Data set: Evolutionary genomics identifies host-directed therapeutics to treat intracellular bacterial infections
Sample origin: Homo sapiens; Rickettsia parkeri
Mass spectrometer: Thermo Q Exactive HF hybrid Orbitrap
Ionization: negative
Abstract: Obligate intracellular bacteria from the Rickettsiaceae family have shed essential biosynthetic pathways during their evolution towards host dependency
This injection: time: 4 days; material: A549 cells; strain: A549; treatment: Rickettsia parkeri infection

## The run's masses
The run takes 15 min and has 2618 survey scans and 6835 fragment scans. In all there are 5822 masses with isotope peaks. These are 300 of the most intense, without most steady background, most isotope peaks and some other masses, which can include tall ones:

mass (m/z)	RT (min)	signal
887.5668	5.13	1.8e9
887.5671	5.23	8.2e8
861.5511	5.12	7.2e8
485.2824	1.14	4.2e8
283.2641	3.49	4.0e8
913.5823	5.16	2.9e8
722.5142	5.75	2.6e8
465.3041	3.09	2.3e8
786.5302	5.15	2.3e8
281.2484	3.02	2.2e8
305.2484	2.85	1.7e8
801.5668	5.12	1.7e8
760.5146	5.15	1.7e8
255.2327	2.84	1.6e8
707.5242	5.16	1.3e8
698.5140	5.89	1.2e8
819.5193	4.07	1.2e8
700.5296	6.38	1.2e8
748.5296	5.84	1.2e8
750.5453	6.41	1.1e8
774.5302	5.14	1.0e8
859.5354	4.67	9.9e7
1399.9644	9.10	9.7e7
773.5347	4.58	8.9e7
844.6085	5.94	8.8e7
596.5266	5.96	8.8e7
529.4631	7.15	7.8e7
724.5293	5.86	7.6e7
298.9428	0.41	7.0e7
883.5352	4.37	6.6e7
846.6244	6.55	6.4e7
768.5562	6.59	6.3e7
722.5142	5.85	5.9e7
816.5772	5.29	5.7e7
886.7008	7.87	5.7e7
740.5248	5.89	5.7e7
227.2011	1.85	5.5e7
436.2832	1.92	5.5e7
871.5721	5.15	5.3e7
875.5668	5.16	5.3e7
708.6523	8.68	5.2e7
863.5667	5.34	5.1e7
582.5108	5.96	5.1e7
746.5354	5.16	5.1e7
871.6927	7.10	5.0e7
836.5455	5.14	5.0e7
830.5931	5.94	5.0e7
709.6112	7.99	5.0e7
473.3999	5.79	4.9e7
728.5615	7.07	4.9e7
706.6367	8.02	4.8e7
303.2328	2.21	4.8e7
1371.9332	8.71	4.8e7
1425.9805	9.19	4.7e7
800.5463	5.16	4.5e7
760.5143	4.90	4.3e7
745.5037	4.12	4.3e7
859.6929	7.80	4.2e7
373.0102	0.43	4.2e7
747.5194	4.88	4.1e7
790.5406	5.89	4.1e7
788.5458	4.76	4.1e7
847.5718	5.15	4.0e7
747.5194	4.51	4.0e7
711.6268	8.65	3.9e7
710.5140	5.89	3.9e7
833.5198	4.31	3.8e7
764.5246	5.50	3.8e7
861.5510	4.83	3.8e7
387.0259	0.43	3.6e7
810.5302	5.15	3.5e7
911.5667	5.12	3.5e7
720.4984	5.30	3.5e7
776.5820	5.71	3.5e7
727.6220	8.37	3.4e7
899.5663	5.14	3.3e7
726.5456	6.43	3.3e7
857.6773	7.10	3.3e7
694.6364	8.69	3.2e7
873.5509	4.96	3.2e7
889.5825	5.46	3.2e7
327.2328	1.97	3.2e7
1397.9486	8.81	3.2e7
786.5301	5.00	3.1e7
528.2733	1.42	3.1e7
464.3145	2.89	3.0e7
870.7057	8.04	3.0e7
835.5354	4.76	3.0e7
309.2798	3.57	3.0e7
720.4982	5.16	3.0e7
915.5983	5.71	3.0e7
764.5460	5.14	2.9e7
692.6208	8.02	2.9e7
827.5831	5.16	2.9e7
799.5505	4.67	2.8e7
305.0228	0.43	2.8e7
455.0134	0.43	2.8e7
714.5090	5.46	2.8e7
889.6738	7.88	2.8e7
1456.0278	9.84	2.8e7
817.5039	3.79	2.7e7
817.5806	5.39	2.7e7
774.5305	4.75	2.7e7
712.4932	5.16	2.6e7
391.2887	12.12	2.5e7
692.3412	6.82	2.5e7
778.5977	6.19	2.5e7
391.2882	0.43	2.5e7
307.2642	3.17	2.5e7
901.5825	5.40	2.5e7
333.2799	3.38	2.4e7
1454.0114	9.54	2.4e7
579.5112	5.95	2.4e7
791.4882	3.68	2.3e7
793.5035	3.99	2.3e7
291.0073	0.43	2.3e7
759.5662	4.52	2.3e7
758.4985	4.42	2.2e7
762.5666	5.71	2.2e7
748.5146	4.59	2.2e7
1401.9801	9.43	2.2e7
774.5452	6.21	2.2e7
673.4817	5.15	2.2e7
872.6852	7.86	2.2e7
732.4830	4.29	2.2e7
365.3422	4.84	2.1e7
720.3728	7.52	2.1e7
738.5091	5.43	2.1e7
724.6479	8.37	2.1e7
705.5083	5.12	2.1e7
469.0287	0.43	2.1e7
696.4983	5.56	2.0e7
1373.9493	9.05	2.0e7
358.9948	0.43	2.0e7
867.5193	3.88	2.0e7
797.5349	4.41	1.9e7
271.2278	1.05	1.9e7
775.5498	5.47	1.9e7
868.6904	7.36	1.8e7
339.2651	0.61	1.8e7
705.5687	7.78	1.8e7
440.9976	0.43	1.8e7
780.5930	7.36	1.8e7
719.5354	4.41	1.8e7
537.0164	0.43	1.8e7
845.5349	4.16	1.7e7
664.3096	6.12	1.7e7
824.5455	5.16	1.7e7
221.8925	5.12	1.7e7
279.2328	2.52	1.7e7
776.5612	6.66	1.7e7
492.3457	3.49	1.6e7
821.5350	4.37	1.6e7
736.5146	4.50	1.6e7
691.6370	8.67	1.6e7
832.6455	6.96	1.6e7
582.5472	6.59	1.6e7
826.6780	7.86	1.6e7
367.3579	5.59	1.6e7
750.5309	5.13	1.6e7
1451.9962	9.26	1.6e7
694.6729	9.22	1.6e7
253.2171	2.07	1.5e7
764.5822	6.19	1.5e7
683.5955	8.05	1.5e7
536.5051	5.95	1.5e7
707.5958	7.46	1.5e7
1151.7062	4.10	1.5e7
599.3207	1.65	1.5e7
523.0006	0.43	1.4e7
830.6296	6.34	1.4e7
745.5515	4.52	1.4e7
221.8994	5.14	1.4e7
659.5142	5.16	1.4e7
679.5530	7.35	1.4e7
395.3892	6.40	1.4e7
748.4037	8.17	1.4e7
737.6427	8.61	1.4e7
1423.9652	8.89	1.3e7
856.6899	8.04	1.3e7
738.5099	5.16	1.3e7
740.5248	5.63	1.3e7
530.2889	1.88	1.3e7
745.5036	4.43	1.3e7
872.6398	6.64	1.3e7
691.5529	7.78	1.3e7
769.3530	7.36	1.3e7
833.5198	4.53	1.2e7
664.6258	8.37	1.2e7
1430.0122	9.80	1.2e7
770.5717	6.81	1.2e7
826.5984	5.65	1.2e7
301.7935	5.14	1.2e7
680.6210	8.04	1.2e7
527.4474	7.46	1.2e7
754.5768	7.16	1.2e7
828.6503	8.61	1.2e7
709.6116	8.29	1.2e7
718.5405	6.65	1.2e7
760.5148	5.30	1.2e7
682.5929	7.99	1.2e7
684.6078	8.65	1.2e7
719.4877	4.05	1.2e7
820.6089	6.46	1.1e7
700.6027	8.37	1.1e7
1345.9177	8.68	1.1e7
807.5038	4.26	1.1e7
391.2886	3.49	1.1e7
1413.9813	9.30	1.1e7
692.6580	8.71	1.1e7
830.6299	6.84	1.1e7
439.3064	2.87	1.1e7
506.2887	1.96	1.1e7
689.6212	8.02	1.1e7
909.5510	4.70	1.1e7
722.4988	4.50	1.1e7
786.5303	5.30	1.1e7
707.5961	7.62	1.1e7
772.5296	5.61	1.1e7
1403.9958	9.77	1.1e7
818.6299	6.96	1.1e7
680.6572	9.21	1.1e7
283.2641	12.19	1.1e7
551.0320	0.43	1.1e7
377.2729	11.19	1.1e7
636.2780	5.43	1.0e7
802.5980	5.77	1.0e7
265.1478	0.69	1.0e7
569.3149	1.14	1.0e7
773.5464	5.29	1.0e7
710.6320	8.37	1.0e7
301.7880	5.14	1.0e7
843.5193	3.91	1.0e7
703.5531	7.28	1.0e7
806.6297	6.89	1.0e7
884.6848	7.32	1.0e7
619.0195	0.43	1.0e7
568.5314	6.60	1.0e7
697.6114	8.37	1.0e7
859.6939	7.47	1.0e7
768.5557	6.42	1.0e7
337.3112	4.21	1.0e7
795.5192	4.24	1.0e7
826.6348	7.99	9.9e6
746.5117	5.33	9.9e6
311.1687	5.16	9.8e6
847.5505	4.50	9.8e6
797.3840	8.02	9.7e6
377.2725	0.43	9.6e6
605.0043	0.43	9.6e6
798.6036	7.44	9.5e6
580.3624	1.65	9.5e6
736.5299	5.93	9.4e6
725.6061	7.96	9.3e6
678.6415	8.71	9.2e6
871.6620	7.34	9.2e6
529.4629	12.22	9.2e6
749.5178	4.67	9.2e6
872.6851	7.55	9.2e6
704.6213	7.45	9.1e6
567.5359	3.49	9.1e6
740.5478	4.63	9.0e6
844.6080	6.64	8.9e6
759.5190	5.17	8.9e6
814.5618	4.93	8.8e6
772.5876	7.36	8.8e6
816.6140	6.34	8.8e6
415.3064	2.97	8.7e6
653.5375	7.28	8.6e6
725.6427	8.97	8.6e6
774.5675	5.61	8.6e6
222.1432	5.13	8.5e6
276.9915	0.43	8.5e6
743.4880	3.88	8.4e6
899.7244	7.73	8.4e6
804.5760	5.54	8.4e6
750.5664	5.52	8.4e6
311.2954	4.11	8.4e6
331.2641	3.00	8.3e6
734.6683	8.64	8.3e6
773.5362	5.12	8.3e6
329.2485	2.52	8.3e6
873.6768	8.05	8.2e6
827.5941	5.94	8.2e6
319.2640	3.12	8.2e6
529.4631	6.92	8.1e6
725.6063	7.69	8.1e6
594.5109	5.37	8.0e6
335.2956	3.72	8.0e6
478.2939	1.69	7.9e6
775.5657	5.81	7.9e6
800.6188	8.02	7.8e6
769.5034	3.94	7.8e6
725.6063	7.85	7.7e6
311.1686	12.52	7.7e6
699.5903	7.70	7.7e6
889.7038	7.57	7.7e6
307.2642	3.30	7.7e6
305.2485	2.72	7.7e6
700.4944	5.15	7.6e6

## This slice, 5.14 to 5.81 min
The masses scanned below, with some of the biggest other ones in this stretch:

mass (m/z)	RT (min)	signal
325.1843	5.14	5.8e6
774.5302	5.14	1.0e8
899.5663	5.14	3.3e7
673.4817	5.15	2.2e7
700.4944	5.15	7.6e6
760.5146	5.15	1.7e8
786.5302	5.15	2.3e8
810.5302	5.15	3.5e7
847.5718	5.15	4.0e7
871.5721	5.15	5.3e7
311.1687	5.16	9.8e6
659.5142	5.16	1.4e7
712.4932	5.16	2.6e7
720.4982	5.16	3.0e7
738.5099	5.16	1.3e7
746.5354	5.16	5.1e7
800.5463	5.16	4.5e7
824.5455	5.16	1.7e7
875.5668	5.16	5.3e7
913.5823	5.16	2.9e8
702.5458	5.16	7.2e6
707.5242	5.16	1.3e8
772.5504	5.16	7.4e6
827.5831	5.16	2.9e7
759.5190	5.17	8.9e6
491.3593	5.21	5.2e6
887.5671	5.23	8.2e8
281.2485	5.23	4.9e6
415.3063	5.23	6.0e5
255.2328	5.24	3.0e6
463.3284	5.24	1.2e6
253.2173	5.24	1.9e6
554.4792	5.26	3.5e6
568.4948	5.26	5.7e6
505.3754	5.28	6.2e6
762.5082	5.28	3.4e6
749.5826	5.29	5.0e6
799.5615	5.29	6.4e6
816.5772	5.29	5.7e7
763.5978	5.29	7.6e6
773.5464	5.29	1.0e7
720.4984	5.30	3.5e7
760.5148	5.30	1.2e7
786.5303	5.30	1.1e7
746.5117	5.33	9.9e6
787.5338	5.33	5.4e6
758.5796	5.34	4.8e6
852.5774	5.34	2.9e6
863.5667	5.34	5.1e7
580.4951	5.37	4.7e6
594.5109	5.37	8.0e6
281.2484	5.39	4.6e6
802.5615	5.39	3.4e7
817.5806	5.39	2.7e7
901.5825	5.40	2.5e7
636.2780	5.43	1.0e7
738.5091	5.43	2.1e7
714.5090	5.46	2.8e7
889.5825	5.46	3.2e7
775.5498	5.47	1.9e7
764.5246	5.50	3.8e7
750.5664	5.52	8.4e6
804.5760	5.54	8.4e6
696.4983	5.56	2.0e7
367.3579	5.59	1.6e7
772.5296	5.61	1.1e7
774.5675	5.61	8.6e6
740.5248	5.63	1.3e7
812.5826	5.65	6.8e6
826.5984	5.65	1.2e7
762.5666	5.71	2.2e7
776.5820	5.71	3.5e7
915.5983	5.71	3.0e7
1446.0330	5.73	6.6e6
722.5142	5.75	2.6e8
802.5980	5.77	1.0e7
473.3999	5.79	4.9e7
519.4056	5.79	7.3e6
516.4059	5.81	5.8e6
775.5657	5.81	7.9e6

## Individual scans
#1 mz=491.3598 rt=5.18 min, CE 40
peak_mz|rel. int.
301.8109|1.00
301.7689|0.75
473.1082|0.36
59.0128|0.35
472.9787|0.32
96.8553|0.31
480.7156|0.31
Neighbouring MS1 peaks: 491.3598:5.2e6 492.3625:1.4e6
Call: Ion formula probably C26H51O8-. This scan alone may not settle the call. Much of the strong signal is not assigned to this ion.

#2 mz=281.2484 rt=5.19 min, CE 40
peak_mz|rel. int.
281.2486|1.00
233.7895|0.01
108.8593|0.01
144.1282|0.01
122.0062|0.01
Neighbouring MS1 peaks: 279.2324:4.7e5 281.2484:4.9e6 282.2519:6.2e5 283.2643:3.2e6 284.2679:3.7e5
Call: Ion formula probably C18H33O2-. This scan alone may not settle the call.

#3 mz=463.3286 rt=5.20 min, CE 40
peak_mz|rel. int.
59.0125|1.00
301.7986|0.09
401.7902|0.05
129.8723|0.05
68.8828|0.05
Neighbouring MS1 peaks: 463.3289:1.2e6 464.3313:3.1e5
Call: Ion formula probably C24H47O8-.

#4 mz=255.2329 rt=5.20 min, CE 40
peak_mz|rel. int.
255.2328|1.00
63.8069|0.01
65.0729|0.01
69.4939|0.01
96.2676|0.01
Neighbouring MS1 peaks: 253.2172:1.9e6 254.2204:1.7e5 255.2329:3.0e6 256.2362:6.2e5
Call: Ion formula probably C16H31O2-. This scan alone may not settle the call.

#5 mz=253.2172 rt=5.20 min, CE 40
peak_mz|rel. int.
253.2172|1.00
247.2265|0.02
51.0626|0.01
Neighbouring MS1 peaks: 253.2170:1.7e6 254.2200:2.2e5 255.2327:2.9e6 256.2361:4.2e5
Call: Ion formula probably C16H29O2-. This scan alone may not settle the call.

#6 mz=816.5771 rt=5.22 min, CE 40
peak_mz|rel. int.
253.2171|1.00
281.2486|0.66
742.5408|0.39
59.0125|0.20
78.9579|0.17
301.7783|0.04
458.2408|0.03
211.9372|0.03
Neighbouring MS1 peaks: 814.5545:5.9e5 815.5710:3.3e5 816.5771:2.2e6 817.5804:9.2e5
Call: Fragments are those of a phosphatidylcholine. Mass fits PC 16:1_18:1, C42H80NO8P, as [M+CH3COO]-. Chain lengths come from the fragments; sn-positions and double-bond positions are open.
Fragment ions: 281.2486: C18H33O2-; 253.2171: C16H29O2-

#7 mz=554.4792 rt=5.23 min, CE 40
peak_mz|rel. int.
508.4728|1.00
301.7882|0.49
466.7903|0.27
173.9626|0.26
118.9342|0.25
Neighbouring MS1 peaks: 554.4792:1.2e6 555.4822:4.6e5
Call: Ion formula probably C33H64NO5-. Much of the strong signal is not assigned to this ion.

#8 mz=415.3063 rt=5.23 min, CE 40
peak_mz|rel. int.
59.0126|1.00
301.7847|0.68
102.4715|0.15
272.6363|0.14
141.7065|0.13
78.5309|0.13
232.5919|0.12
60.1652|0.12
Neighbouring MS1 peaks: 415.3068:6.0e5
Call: Ion formula probably C23H43O6-. This scan alone may not settle the call. Much of the strong signal is not assigned to this ion.

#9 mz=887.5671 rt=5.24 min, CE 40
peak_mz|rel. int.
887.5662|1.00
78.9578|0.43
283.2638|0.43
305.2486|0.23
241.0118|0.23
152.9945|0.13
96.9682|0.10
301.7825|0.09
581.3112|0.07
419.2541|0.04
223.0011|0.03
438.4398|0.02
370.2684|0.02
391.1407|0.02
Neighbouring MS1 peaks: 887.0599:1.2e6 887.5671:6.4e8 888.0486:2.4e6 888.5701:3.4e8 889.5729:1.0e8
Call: Level 3: PI 18:0_20:3 | C47H85O13P | [M-H]-.
Fragment ions: 887.5662: precursor; 305.2486: C20H33O2-; 283.2638: C18H35O2-; 241.0118: C6H10O8P-; 223.0011: C6H8O7P-

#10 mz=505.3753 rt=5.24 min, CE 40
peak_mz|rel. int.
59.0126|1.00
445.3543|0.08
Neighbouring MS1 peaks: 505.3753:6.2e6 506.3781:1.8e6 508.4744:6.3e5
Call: Ion formula probably C27H53O8-.

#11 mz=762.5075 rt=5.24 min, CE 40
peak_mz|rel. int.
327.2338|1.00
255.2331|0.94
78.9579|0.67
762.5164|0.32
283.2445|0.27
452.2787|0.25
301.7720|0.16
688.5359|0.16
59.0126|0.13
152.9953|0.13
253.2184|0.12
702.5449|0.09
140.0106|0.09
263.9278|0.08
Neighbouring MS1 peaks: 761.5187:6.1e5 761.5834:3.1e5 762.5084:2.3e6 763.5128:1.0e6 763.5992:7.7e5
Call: The fragments point to phosphatidylethanolamine: PE 16:0_22:6, C43H74NO8P, [M-H]-.
Fragment ions: 255.2331: C16H31O2-; 152.9953: C3H6O5P-

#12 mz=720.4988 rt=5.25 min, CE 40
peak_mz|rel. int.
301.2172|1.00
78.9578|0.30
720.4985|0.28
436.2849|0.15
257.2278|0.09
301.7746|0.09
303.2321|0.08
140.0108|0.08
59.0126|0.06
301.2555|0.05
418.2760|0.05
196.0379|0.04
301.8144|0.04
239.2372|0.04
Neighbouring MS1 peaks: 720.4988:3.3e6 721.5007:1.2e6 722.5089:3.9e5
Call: Probably PE 36:4, C41H74NO8P, as [M-H-H2O]-. Another ion of the same compound would help confirm this. Estimated probability 0.79.
Fragment ions: 720.4985: precursor; 303.2321: C20H31O2-; 301.2172: C20H29O2-; 257.2278: C19H29-; 239.2372: C16H31O-; 196.0379: C5H11NO5P-; 140.0108: C2H7NO4P-

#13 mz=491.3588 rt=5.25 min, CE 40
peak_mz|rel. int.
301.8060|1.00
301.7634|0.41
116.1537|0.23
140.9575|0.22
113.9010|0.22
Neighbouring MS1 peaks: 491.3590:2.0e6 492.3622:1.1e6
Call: Ion formula probably C26H51O8-. This scan alone may not settle the call. Much of the strong signal is not assigned to this ion.

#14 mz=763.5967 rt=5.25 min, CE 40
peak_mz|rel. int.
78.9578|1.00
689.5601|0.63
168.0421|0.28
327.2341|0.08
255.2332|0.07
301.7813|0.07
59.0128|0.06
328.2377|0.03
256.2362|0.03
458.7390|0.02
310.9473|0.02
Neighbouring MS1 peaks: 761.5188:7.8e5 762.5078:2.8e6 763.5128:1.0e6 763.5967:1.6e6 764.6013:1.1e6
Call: Composition C41H84N2O8P-; not identified further.

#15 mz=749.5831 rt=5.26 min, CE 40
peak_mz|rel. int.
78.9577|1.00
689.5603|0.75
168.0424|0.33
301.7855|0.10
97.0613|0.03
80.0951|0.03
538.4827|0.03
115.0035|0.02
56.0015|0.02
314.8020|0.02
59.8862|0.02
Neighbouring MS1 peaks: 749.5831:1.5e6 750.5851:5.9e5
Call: Level 3: SM 34:0;O2 | C39H81N2O6P | [M+HCOO]-.
Fragment ions: 689.5603: C38H78N2O6P- (loss of C2H4O2); 168.0424: C4H11NO4P-

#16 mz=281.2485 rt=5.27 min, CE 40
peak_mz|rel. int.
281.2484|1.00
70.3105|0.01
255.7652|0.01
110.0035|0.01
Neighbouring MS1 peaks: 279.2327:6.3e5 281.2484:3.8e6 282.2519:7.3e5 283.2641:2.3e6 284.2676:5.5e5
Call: Composition C18H33O2-; not identified further. This scan alone may not settle the call.

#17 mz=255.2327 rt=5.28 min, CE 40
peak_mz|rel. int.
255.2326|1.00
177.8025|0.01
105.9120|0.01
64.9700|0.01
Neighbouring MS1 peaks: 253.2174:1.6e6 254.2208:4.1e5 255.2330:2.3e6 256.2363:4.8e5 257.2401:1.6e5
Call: Ion formula probably C16H31O2-. This scan alone may not settle the call.

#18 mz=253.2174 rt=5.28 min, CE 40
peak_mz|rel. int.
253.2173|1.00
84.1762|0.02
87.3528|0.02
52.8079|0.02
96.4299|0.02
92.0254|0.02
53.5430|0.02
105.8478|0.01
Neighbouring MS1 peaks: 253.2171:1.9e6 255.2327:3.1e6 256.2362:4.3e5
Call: Ion formula probably C16H29O2-. This scan alone may not settle the call.

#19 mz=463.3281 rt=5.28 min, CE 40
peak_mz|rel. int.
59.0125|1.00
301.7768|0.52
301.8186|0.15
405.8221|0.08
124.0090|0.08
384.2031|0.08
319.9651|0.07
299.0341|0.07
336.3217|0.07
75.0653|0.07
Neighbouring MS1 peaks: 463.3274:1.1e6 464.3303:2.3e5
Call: Ion formula probably C24H47O8-. This scan alone may not settle the call.

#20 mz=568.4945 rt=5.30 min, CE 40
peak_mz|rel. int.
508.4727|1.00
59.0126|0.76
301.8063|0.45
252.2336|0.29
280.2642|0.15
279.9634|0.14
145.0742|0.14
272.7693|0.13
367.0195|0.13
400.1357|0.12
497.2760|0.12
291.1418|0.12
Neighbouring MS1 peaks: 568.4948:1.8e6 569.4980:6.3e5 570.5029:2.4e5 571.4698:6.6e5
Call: Composition C34H66NO5-; not identified further.

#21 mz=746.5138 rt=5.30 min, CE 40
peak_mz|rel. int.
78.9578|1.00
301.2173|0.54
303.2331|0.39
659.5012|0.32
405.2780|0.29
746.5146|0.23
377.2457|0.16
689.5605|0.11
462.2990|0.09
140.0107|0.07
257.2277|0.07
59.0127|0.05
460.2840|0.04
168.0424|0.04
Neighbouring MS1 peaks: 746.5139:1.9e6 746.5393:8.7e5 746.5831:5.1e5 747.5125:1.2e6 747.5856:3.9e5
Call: Composition C43H73NO7P-; not identified further.

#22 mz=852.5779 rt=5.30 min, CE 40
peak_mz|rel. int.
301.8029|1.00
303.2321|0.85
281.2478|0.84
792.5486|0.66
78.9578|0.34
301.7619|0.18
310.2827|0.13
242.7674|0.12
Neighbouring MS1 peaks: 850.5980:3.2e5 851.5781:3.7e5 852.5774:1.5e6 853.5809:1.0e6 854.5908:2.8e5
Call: Composition C47H83NO10P-; not identified further. This scan alone may not settle the call.

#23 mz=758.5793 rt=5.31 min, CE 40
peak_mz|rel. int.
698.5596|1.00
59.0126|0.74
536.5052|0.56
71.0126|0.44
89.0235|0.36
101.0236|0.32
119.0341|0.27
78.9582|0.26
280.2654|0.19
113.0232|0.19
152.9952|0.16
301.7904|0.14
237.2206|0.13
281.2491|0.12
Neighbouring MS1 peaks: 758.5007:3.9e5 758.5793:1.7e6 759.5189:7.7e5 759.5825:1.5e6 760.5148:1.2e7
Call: Composition C42H80NO10-; not identified further.

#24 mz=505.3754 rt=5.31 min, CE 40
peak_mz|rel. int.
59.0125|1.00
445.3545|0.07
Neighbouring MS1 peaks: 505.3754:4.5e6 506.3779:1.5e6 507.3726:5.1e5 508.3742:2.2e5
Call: Ion formula probably C27H53O8-. This scan alone may not settle the call.

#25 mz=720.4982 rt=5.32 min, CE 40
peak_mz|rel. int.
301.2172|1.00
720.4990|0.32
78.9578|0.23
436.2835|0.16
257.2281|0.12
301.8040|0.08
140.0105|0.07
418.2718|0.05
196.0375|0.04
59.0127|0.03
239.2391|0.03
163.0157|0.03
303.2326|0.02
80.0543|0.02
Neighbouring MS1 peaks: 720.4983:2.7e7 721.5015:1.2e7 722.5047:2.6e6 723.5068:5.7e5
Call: A weak lead: PE O-36:6, C41H72NO7P, [M-H]-. Estimated probability 0.51.
Fragment ions: 720.4990: precursor; 436.2835: C21H43NO6P-; 418.2718: C21H41NO5P-; 301.2172: C20H29O2-; 196.0375: C5H11NO5P-

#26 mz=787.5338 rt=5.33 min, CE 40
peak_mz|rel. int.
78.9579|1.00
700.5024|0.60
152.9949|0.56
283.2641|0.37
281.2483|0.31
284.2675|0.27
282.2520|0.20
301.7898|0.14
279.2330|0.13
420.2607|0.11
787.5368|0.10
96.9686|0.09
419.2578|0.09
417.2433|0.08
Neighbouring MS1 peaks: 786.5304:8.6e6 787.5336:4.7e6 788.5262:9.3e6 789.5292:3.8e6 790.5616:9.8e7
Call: Composition C42H77NO10P-; not identified further. Estimated probability 0.98. Class: Glycerophospholipids. What was isolated is the M+1 isotope of that ion.

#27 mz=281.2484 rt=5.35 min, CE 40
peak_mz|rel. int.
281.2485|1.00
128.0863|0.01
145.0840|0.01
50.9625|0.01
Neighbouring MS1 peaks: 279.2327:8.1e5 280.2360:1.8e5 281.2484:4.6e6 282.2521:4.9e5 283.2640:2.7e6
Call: Ion formula probably C18H33O2-. This scan alone may not settle the call.

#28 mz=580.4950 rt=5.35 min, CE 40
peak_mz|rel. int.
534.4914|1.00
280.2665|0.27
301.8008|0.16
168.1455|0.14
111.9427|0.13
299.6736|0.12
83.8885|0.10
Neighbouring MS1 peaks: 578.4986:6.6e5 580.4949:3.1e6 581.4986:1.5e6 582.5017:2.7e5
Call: Composition C35H66NO5-; not identified further. This scan alone may not settle the call.

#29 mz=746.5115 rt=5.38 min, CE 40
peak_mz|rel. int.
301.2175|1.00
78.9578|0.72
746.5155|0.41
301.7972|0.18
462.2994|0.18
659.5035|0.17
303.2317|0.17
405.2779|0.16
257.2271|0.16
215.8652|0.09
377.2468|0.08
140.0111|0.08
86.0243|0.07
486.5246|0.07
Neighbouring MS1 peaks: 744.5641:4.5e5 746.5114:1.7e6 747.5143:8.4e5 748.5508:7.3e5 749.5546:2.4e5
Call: Likely formula C43H74NO7P ([M-H]-, ion C43H73NO7P-). Estimated probability 0.89.
Fragment ions: 746.5155: precursor; 659.5035: C40H70NO4P-•; 462.2994: C23H45NO6P-; 405.2779: C21H42O5P-; 377.2468: C19H38O5P-; 303.2317: C20H31O2-; 301.2175: C20H29O2-; 257.2271: C19H29-; 140.0111: C2H7NO4P-; 86.0243: C3H4NO2-

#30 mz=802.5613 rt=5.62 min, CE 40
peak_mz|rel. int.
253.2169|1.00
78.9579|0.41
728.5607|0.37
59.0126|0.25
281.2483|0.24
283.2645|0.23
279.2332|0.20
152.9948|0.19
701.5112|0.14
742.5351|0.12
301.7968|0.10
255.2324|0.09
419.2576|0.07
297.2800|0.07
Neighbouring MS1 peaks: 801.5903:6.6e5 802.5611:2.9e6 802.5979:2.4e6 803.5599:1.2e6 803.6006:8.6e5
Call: PC 34:2, C42H80NO8P, [M+HCOO]-; phosphatidylcholine by its class-specific fragments.
Fragment ions: 728.5607: C41H79NO7P- (loss of C2H2O3); 701.5112: C39H74O8P-; 419.2576: C28H35O3-; 297.2800: C19H37O2-; 283.2645: C18H35O2-; 281.2483: C18H33O2-; 279.2332: C18H31O2-; 255.2324: C16H31O2-; 253.2169: C16H29O2-; 152.9948: C3H6O5P-

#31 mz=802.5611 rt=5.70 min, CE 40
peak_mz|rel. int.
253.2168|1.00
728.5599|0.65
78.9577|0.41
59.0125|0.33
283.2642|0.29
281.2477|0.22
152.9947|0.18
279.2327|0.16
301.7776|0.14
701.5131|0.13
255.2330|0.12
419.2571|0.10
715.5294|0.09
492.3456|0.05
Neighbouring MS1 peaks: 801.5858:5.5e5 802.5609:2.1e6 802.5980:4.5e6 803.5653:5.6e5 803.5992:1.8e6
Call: Probably PS 37:1, C43H82NO10P, as [M-H]-. Estimated probability 0.71. The spectrum may be mixed.
Fragment ions: 728.5599: C41H79NO7P- (loss of C2H2O3); 701.5131: C39H74O8P-; 492.3456: C25H51NO6P-; 419.2571: C21H40O6P-; 283.2642: C18H35O2-; 281.2477: C18H33O2-; 279.2327: C18H31O2-; 255.2330: C16H31O2-; 253.2168: C16H29O2-; 152.9947: C3H6O5P-

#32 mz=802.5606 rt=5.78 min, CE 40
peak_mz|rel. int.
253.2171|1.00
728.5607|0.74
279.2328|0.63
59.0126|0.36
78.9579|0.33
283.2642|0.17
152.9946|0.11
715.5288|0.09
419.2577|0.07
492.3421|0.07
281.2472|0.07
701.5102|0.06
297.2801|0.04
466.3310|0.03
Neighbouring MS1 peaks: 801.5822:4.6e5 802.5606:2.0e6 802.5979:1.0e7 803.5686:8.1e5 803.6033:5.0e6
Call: Probably PS 37:1, C43H82NO10P, as [M-H]-. Estimated probability 0.71. The spectrum may be mixed.
Fragment ions: 728.5607: C41H79NO7P- (loss of C2H2O3); 715.5288: C40H76O8P- (loss of C3H5NO2); 701.5102: C39H74O8P-; 419.2577: C28H35O3-; 297.2801: C19H37O2-; 283.2642: C18H35O2-; 279.2328: C18H31O2-; 253.2171: C16H29O2-

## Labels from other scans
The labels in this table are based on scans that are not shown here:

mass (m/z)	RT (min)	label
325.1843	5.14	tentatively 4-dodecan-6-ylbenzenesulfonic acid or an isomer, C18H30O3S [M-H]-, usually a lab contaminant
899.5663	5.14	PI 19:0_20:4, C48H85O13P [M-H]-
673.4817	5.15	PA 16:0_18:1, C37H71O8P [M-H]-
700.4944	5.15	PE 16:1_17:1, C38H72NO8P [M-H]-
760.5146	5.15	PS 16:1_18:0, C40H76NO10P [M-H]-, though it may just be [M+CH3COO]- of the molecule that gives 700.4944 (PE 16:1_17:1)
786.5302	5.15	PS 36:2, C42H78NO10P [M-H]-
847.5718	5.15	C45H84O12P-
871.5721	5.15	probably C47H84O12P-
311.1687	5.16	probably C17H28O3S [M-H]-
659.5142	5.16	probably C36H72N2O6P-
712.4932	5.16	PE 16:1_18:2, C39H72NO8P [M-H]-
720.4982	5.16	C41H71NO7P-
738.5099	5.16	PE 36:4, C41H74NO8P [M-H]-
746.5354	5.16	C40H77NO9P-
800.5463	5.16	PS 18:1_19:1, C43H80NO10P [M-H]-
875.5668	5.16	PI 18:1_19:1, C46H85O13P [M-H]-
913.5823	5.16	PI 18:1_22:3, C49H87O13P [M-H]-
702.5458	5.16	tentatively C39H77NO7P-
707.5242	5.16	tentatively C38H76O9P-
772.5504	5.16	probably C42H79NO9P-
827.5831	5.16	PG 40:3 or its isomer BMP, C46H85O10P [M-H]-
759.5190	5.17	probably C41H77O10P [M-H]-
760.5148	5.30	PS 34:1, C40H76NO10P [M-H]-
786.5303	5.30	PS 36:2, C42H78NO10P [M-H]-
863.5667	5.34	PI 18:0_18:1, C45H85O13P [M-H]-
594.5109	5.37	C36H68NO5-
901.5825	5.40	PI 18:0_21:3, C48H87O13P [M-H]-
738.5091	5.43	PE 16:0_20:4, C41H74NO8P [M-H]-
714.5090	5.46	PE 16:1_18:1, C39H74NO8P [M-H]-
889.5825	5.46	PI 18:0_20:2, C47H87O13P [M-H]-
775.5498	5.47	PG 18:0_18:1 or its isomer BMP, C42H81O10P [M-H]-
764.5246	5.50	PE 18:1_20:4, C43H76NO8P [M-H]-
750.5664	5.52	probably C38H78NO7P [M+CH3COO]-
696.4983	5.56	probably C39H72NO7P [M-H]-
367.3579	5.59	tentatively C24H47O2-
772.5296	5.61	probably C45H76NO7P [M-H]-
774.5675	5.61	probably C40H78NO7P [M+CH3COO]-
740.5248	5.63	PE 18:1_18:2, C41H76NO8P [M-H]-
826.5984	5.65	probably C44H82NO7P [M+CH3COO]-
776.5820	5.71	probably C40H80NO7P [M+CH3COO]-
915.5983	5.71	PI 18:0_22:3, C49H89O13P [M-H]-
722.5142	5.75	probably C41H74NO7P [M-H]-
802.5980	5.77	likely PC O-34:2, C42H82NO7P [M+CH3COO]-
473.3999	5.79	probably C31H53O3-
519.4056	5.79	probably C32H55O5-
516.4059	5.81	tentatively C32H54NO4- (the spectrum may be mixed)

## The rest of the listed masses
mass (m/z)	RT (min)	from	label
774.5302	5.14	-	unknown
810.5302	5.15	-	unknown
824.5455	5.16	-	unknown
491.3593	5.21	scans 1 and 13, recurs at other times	tentatively C26H51O8- (the spectrum may be mixed) (perhaps background, or a peak's tail)
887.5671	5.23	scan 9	PI 18:0_20:3, C47H85O13P [M-H]-
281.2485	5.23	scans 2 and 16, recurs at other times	tentatively C18H33O2- (perhaps background, or a peak's tail)
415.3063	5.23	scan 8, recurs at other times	tentatively C23H43O6- (the spectrum may be mixed) (perhaps background, or a peak's tail)
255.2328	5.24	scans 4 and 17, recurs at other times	tentatively C16H31O2- (perhaps background, or a peak's tail)
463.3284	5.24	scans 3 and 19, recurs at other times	tentatively C24H47O8- (perhaps background, or a peak's tail)
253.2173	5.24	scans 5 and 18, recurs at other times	tentatively C16H29O2- (perhaps background, or a peak's tail)
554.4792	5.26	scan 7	tentatively C33H64NO5- (the spectrum may be mixed)
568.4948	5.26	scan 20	probably C34H66NO5-
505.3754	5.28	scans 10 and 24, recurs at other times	tentatively C27H53O8- (perhaps background, or a peak's tail)
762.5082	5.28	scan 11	PE 16:0_22:6, C43H74NO8P [M-H]-
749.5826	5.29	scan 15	SM 34:0;O2, C39H81N2O6P [M+HCOO]-
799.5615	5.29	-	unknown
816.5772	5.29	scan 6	PC 16:1_18:1, C42H80NO8P [M+CH3COO]-
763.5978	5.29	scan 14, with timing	probably [M+CH3COO]- of the molecule that gives 749.5826 (SM 34:0;O2)
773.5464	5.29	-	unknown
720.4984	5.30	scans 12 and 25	likely PE 36:4, C41H74NO8P [M-H-H2O]-
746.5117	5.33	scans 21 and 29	probably C43H74NO7P [M-H]-
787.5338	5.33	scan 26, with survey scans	probably an isotope peak of 786.5303
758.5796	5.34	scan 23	probably C42H80NO10-
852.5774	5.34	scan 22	probably C47H83NO10P-
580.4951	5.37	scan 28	probably C35H66NO5-
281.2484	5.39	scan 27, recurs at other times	tentatively C18H33O2- (perhaps background, or a peak's tail)
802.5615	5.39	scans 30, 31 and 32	PC 34:2, C42H80NO8P [M+HCOO]-
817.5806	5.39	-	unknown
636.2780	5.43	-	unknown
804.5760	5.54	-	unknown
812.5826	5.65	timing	probably [M+HCOO]- of the molecule that gives 826.5984 (C44H82NO7P)
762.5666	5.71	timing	probably [M+HCOO]- of the molecule that gives 776.5820 (C40H80NO7P)
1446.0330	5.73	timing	probably [2M-H]- of the molecule that gives 722.5142 (C41H74NO7P)
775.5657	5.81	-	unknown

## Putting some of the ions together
- At 5.29 min, 2 masses probably come from one molecule, SM 34:0;O2 (C39H81N2O6P): 749.5826 [M+HCOO]- and 763.5978 [M+CH3COO]-.
- At 5.65 min, 2 masses probably come from one molecule, C44H82NO7P: 826.5984 [M+CH3COO]- and 812.5826 [M+HCOO]-.
- At 5.71 min, 2 masses probably come from one molecule, C40H80NO7P: 776.5820 [M+CH3COO]- and 762.5666 [M+HCOO]-.
- At 5.75 min, 2 masses probably come from one molecule, C41H74NO7P: 722.5142 [M-H]- and 1446.0330 [2M-H]-.